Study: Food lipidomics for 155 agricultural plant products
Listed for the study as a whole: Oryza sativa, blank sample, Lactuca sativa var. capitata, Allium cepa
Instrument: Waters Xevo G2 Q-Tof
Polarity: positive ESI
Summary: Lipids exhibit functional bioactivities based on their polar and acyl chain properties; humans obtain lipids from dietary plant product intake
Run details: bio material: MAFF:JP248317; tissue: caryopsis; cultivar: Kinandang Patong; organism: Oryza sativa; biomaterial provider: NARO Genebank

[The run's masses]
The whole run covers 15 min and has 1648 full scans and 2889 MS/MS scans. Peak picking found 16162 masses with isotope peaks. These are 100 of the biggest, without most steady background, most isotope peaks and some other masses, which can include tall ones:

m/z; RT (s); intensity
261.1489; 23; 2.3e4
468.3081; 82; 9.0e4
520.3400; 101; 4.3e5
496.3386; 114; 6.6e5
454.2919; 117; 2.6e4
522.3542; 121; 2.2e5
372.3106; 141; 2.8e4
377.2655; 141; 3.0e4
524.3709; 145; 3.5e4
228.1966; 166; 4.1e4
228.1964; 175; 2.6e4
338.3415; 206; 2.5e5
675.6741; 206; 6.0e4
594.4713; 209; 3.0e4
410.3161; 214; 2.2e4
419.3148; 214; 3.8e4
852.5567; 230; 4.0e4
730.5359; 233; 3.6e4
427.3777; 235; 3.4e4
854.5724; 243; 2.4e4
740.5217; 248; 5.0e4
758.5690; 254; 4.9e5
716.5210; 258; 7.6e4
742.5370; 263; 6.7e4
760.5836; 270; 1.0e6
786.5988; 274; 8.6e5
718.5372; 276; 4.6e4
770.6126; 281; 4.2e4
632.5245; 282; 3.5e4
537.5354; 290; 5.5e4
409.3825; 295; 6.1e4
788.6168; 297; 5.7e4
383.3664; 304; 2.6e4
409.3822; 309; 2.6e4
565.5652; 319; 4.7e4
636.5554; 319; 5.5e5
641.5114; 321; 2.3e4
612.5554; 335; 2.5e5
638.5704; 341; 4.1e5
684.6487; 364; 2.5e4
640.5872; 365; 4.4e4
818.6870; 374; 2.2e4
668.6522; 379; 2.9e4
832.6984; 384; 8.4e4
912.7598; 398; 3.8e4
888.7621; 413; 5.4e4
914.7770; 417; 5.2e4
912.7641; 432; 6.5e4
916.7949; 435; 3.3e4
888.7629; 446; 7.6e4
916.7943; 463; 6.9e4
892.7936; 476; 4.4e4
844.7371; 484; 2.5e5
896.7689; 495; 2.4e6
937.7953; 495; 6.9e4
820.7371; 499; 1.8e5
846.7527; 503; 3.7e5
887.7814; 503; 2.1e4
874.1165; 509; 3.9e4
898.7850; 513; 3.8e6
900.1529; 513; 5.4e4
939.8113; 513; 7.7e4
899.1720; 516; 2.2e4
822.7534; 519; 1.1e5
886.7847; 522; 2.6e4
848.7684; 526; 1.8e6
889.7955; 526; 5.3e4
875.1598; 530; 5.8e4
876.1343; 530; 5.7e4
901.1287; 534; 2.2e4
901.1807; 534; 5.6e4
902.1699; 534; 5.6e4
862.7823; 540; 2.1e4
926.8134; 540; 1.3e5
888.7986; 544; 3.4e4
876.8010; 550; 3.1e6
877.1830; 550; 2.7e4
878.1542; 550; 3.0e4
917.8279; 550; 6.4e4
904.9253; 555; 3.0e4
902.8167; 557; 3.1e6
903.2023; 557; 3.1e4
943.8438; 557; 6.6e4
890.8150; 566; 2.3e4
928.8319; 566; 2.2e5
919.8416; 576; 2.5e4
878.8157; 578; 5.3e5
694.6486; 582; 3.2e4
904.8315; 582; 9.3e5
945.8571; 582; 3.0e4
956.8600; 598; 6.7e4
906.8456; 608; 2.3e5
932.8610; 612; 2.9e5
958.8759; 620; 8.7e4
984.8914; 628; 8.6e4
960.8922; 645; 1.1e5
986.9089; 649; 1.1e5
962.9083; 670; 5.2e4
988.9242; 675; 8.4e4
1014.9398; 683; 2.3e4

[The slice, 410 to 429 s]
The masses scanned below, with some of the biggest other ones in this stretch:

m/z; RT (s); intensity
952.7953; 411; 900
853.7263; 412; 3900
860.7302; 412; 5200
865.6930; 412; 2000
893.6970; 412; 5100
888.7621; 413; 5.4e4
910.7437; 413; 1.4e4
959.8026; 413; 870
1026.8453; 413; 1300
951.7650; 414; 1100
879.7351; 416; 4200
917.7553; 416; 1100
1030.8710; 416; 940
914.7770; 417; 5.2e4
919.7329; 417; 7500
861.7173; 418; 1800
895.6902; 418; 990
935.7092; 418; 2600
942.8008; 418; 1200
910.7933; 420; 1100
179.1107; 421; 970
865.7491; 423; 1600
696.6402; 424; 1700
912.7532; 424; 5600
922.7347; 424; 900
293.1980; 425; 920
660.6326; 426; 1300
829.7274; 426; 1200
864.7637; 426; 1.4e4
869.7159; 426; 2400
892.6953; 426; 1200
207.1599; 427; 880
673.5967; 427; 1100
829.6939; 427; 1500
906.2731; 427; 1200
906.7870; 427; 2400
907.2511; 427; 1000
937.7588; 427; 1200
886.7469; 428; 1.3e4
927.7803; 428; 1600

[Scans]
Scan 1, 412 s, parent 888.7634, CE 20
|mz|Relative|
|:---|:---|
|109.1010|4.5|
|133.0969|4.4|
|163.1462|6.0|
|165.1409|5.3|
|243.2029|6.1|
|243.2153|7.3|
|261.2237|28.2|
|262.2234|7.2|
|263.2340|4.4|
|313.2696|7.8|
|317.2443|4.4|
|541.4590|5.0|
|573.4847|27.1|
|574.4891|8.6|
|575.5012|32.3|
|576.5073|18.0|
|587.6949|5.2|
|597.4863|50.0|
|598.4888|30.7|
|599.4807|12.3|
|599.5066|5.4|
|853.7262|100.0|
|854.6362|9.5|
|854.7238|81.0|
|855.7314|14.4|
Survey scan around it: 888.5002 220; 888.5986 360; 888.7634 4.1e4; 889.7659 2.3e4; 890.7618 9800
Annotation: Best ion formula, uncertain: C55H102NO7+. This scan alone may not settle the call.

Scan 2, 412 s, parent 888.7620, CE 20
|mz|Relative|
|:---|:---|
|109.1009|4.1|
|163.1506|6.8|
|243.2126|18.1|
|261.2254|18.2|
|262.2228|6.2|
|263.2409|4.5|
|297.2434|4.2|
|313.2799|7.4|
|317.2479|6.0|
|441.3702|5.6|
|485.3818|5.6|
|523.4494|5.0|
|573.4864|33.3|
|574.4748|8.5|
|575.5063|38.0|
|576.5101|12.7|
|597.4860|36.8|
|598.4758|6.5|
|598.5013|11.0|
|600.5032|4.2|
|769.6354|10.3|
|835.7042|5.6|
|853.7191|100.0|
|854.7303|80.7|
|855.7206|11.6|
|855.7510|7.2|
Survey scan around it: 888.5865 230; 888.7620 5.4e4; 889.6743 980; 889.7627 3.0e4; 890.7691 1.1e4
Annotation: Ion formula C55H102NO7+; adduct and structure open.

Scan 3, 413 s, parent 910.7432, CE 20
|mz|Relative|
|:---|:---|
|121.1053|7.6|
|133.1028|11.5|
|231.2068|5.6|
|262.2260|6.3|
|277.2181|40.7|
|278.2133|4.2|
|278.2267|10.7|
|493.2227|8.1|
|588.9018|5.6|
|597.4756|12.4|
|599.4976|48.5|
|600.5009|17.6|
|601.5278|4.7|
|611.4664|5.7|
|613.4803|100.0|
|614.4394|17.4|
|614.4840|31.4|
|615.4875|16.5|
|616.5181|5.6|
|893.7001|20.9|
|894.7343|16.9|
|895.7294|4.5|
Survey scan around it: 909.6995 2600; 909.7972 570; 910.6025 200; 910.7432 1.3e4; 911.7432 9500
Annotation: Ion formula C57H100NO7+; adduct and structure open. This scan alone may not settle the call.

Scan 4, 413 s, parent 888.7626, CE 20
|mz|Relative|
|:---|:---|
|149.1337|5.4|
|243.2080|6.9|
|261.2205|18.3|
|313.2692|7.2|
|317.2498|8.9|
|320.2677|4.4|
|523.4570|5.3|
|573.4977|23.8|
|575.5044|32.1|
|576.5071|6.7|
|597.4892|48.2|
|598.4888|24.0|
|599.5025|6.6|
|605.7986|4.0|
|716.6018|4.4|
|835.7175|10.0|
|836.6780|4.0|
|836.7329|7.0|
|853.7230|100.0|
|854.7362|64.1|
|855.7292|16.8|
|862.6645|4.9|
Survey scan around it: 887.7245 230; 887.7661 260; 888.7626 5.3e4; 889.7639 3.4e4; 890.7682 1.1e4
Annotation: Best ion formula, uncertain: C55H102NO7+. This scan alone may not settle the call.

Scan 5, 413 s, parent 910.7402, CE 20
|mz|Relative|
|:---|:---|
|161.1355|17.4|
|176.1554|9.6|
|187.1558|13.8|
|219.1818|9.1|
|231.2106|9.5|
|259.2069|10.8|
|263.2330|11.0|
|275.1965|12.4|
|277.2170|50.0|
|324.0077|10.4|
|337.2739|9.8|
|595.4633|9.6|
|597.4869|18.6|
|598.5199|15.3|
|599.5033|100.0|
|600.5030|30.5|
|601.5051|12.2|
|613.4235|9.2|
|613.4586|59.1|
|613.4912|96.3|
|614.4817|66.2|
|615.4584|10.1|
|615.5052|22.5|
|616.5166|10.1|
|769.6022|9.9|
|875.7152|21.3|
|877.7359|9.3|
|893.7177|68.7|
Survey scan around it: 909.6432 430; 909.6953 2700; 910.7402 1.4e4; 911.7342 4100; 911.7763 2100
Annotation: Best ion formula, uncertain: C55H101NNaO7+. Another ion of the same compound would help confirm this.
Fragment ions:
259.2069 C18H27O+
595.4633 C35H63O7+
597.4869 C37H66NaO4+
599.5033 C37H68NaO4+
615.5052 C39H67O5+
616.5166 C35H70NO7+
769.6022 C46H82NaO7+

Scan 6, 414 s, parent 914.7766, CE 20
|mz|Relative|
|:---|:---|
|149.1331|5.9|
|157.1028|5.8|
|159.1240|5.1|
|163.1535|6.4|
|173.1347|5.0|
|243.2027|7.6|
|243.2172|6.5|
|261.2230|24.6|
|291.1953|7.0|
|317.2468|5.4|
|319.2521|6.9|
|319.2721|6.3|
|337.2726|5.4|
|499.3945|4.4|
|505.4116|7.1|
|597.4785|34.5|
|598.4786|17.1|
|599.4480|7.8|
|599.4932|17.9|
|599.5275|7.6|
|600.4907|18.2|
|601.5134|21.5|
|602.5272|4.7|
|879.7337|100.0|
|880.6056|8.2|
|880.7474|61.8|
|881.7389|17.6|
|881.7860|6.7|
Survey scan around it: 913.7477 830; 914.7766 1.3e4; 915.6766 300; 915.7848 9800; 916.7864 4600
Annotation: Best ion formula, uncertain: C57H104NO7+. This scan alone may not settle the call.
Fragment ions:
149.1331 C11H17+
157.1028 C12H13+
173.1347 C13H17+
261.2230 C18H29O+
499.3945 C36H51O+
505.4116 C28H57O7+
597.4785 C35H65O7+
599.4932 C35H67O7+
599.5275 C36H71O6+
600.4907 C34H66NO7+
601.5134 C38H67NO4+•
880.7474 C56H98NO6+

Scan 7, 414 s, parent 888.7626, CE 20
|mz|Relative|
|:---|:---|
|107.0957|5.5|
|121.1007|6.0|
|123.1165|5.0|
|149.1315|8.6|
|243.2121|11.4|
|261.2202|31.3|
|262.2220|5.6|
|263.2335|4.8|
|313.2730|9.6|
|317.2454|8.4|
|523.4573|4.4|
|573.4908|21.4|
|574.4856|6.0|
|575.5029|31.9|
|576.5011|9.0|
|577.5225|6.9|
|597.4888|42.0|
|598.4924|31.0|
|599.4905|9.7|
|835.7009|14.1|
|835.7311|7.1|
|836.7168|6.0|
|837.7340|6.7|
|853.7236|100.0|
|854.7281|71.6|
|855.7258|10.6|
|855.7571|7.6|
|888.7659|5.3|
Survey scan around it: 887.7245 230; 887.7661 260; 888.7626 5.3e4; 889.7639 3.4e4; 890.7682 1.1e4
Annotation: Best ion formula, uncertain: C55H102NO7+. This scan alone may not settle the call.

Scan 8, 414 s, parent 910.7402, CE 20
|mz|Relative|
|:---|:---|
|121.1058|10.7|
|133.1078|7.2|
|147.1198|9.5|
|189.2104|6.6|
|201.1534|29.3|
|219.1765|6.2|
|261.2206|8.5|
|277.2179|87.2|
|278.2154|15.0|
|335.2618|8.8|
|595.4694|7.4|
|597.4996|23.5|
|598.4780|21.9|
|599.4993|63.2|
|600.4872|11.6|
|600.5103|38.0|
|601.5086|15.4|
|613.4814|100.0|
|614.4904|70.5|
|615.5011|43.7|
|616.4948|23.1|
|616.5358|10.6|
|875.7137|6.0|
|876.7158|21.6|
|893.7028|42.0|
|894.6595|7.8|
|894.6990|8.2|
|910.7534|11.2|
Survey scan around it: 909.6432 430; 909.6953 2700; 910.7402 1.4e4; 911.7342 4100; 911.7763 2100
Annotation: Best ion formula, uncertain: C55H101NNaO7+. Another ion of the same compound would help confirm this.
Fragment ions:
201.1534 C14H19N+•
219.1765 C15H23O+
261.2206 C16H30NaO+
277.2179 C18H29O2+
335.2618 C21H35O3+
601.5086 C35H69O7+
613.4814 C37H66NaO5+
614.4904 C37H67NaO5+•
616.5358 C39H70NO4+
910.7534 precursor

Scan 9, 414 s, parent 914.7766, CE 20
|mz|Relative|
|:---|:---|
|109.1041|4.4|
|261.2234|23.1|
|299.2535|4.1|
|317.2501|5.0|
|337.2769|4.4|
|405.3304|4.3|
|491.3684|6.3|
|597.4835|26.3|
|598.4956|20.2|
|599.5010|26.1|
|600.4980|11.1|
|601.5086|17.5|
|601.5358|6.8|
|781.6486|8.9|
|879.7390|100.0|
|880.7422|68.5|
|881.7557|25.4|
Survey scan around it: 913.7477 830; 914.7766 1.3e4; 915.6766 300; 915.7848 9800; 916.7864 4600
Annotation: Ion formula C57H104NO7+; adduct and structure open.

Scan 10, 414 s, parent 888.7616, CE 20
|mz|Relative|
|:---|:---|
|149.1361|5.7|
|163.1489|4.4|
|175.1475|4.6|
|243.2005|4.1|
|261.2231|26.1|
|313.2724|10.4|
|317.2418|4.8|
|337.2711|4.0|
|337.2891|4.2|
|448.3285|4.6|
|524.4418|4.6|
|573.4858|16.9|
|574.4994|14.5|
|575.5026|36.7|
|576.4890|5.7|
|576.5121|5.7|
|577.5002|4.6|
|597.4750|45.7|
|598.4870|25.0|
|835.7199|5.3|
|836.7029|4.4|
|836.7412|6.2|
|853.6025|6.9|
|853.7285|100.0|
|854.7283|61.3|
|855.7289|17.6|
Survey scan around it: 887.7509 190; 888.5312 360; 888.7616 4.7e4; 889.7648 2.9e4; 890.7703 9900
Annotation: Best ion formula, uncertain: C55H102NO7+. This scan alone may not settle the call.
Fragment ions:
163.1489 C12H19+
261.2231 C18H29O+
448.3285 C23H46NO7+
574.4994 C37H66O4+•
576.4890 C32H66NO7+
597.4750 C35H65O7+
835.7199 C55H95O5+ (2 H2O + NH3 lost)
836.7412 C51H98NO7+ (C4H4 lost)
853.7285 C55H97O6+ (H2O + NH3 lost)
854.7283 C54H96NO6+

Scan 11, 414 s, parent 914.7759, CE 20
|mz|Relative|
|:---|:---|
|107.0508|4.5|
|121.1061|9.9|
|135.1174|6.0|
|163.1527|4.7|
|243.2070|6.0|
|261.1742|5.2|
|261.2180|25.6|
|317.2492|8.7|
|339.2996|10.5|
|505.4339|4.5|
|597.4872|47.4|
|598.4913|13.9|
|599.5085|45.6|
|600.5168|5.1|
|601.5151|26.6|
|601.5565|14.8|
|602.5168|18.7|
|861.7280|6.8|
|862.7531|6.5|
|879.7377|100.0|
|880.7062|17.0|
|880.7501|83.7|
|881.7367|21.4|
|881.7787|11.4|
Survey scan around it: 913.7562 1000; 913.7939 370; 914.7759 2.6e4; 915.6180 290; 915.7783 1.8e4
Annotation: Ion formula C57H104NO7+; adduct and structure open.

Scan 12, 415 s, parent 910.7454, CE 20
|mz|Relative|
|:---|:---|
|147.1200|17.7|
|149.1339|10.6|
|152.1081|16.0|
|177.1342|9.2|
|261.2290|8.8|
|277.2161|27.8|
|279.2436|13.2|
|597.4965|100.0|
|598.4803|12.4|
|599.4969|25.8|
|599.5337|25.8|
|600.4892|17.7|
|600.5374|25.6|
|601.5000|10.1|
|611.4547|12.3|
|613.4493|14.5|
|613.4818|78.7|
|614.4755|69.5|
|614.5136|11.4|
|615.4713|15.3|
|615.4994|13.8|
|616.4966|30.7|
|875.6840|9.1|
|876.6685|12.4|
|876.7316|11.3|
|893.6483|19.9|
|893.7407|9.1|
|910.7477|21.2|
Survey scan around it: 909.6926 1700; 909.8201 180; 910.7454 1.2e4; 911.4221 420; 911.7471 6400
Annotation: Best ion formula, uncertain: C57H100NO7+. This scan alone may not settle the call.

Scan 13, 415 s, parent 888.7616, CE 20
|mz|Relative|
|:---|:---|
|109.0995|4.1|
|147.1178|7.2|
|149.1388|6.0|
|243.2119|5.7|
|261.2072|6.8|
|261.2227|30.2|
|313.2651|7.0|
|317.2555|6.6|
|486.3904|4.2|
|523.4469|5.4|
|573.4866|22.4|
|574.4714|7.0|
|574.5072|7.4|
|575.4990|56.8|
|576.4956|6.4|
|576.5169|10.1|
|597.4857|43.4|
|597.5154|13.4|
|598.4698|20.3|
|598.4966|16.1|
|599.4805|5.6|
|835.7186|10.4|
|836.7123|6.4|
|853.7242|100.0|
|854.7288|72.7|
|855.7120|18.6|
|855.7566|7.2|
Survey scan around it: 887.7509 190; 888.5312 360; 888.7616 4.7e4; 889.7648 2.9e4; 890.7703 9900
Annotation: Best ion formula, uncertain: C55H102NO7+. This scan alone may not settle the call.

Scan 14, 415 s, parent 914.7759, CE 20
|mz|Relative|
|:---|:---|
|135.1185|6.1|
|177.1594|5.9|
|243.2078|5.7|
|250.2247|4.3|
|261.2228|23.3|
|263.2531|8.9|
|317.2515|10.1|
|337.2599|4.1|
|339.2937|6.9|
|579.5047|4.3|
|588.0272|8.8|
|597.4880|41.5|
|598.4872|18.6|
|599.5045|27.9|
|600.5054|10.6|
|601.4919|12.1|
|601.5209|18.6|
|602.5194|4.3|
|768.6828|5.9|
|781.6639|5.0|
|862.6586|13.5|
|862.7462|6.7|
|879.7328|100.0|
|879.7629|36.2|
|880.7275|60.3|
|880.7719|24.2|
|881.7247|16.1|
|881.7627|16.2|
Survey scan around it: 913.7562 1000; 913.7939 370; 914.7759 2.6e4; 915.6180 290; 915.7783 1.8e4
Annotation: Best ion formula, uncertain: C57H104NO7+.

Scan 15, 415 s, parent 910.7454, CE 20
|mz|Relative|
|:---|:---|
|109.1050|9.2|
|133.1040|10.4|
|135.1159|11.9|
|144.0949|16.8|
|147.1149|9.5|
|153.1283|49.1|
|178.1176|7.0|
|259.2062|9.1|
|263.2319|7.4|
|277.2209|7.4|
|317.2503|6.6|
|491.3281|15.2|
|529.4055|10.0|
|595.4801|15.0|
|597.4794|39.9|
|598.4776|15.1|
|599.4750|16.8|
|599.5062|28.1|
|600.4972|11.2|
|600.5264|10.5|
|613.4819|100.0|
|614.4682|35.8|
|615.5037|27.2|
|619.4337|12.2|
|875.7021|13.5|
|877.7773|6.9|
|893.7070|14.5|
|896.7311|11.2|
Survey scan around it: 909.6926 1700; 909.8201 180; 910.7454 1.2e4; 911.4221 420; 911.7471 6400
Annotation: Best ion formula, uncertain: C57H100NO7+. This scan alone may not settle the call.

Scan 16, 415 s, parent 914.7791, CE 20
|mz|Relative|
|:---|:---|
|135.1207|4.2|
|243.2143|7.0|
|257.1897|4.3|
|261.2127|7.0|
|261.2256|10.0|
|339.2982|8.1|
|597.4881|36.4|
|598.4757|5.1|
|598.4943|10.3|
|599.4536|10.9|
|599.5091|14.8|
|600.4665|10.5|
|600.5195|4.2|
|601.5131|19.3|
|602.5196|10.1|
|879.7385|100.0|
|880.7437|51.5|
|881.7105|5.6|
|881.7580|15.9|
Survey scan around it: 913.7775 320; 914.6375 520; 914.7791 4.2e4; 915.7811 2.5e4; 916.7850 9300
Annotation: Ion formula C57H104NO7+; adduct and structure open. Likely class: Glycerolipids.
Fragment ions:
597.4881 C39H65O4+
599.5091 C39H67O4+
600.4665 C37H62NO5+
601.5131 C38H67NO4+•
602.5196 C38H68NO4+
880.7437 C56H98NO6+
881.7580 C56H99NO6+•

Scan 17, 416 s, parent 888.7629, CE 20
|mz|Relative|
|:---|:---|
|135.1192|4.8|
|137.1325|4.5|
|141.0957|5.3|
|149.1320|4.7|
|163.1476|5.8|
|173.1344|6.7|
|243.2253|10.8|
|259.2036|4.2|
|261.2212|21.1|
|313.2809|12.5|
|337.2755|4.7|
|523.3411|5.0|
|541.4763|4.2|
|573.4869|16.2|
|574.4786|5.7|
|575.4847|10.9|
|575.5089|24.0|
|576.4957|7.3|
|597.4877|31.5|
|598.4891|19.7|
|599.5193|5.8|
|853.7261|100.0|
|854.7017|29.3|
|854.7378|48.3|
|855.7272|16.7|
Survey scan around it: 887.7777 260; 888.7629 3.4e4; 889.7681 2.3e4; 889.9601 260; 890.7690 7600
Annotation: Best ion formula, uncertain: C55H102NO7+. This scan alone may not settle the call.

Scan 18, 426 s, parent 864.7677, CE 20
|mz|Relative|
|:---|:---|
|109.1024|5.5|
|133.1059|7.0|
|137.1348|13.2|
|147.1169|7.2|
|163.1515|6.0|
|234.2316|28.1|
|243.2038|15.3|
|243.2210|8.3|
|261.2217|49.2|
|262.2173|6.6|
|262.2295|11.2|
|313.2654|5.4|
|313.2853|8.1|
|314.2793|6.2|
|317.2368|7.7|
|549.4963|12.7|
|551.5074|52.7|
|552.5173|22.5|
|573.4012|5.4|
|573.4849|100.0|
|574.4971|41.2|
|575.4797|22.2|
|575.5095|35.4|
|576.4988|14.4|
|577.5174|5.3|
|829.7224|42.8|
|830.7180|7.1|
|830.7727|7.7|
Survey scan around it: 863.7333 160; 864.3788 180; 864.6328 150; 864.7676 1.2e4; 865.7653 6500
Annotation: Ion formula C53H102NO7+; adduct and structure open. Likely class: Glycerolipids.
Fragment ions:
109.1024 C8H13+
147.1169 C11H15+
261.2217 C18H29O+
262.2173 C17H28NO+
262.2295 C18H30O+•
551.5074 C35H67O4+
574.4971 C37H66O4+•
575.5095 C37H67O4+

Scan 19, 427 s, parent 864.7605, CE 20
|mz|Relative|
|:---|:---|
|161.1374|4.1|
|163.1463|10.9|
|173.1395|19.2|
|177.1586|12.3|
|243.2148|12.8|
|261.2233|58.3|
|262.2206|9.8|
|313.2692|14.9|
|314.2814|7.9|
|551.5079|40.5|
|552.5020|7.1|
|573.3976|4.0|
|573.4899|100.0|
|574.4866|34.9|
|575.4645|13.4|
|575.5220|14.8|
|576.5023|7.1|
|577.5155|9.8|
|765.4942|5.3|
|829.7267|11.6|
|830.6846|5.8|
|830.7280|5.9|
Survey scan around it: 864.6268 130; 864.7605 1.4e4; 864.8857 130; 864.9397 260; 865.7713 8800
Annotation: Best ion formula, uncertain: C53H102NO7+. This scan alone may not settle the call.

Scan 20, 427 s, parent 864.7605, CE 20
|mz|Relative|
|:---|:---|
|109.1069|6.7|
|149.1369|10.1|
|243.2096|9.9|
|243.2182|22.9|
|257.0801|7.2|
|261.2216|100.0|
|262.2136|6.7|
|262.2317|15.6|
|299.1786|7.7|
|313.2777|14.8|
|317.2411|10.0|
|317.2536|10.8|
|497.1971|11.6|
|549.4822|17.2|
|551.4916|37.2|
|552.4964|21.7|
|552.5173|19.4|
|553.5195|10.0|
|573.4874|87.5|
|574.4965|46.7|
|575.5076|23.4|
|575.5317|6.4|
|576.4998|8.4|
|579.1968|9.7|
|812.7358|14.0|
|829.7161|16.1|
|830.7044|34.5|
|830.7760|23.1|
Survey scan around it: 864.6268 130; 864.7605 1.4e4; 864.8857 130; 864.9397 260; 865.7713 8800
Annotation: Best ion formula, uncertain: C53H102NO7+.
Fragment ions:
261.2216 C18H29O+
262.2317 C18H30O+•
549.4822 C34H63NO4+•
553.5195 C35H69O4+
574.4965 C37H66O4+•
575.5076 C37H67O4+
812.7358 C49H98NO7+ (C4H4 lost)

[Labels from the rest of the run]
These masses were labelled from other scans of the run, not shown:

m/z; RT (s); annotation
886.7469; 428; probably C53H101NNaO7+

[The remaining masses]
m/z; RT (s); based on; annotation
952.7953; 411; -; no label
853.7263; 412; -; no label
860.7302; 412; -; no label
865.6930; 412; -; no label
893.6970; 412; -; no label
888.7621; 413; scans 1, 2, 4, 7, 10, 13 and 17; tentatively C55H102NO7+
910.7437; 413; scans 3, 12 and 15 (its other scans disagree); probably C57H100NO7+
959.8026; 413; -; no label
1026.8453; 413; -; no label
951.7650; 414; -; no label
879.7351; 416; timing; probably [M+H-H2O]+ of the molecule that gives 914.7770 (tentatively C57H100O7)
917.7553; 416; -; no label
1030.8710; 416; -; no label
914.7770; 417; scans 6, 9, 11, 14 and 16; tentatively C57H104NO7+, which with 919.7329, 935.7092 and 879.7351 fits [M+NH4]+ of C57H100O7
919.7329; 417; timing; probably [M+Na]+ of the molecule that gives 914.7770 (tentatively C57H100O7)
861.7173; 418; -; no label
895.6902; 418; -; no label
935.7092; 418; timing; probably [M+K]+ of the molecule that gives 914.7770 (tentatively C57H100O7)
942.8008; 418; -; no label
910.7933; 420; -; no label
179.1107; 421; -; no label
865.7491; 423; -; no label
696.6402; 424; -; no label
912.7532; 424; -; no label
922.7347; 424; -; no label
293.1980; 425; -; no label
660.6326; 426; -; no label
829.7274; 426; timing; probably [M+H-H2O]+ of the molecule that gives 864.7637 (C53H98O7)
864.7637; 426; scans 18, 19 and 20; C53H102NO7+, which with 869.7159 and 829.7274 fits [M+NH4]+ of C53H98O7
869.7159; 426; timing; probably [M+Na]+ of the molecule that gives 864.7637 (C53H98O7)
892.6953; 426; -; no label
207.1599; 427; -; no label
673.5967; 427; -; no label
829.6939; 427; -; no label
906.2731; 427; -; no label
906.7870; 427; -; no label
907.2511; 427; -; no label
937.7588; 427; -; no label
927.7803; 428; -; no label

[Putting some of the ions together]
- At 417 s, 4 masses probably come from one molecule, C57H100O7: 914.7770 [M+NH4]+, 919.7329 [M+Na]+, 935.7092 [M+K]+ and 879.7351 [M+H-H2O]+.
- At 426 s, 3 masses probably come from one molecule, C53H98O7: 864.7637 [M+NH4]+, 869.7159 [M+Na]+ and 829.7274 [M+H-H2O]+.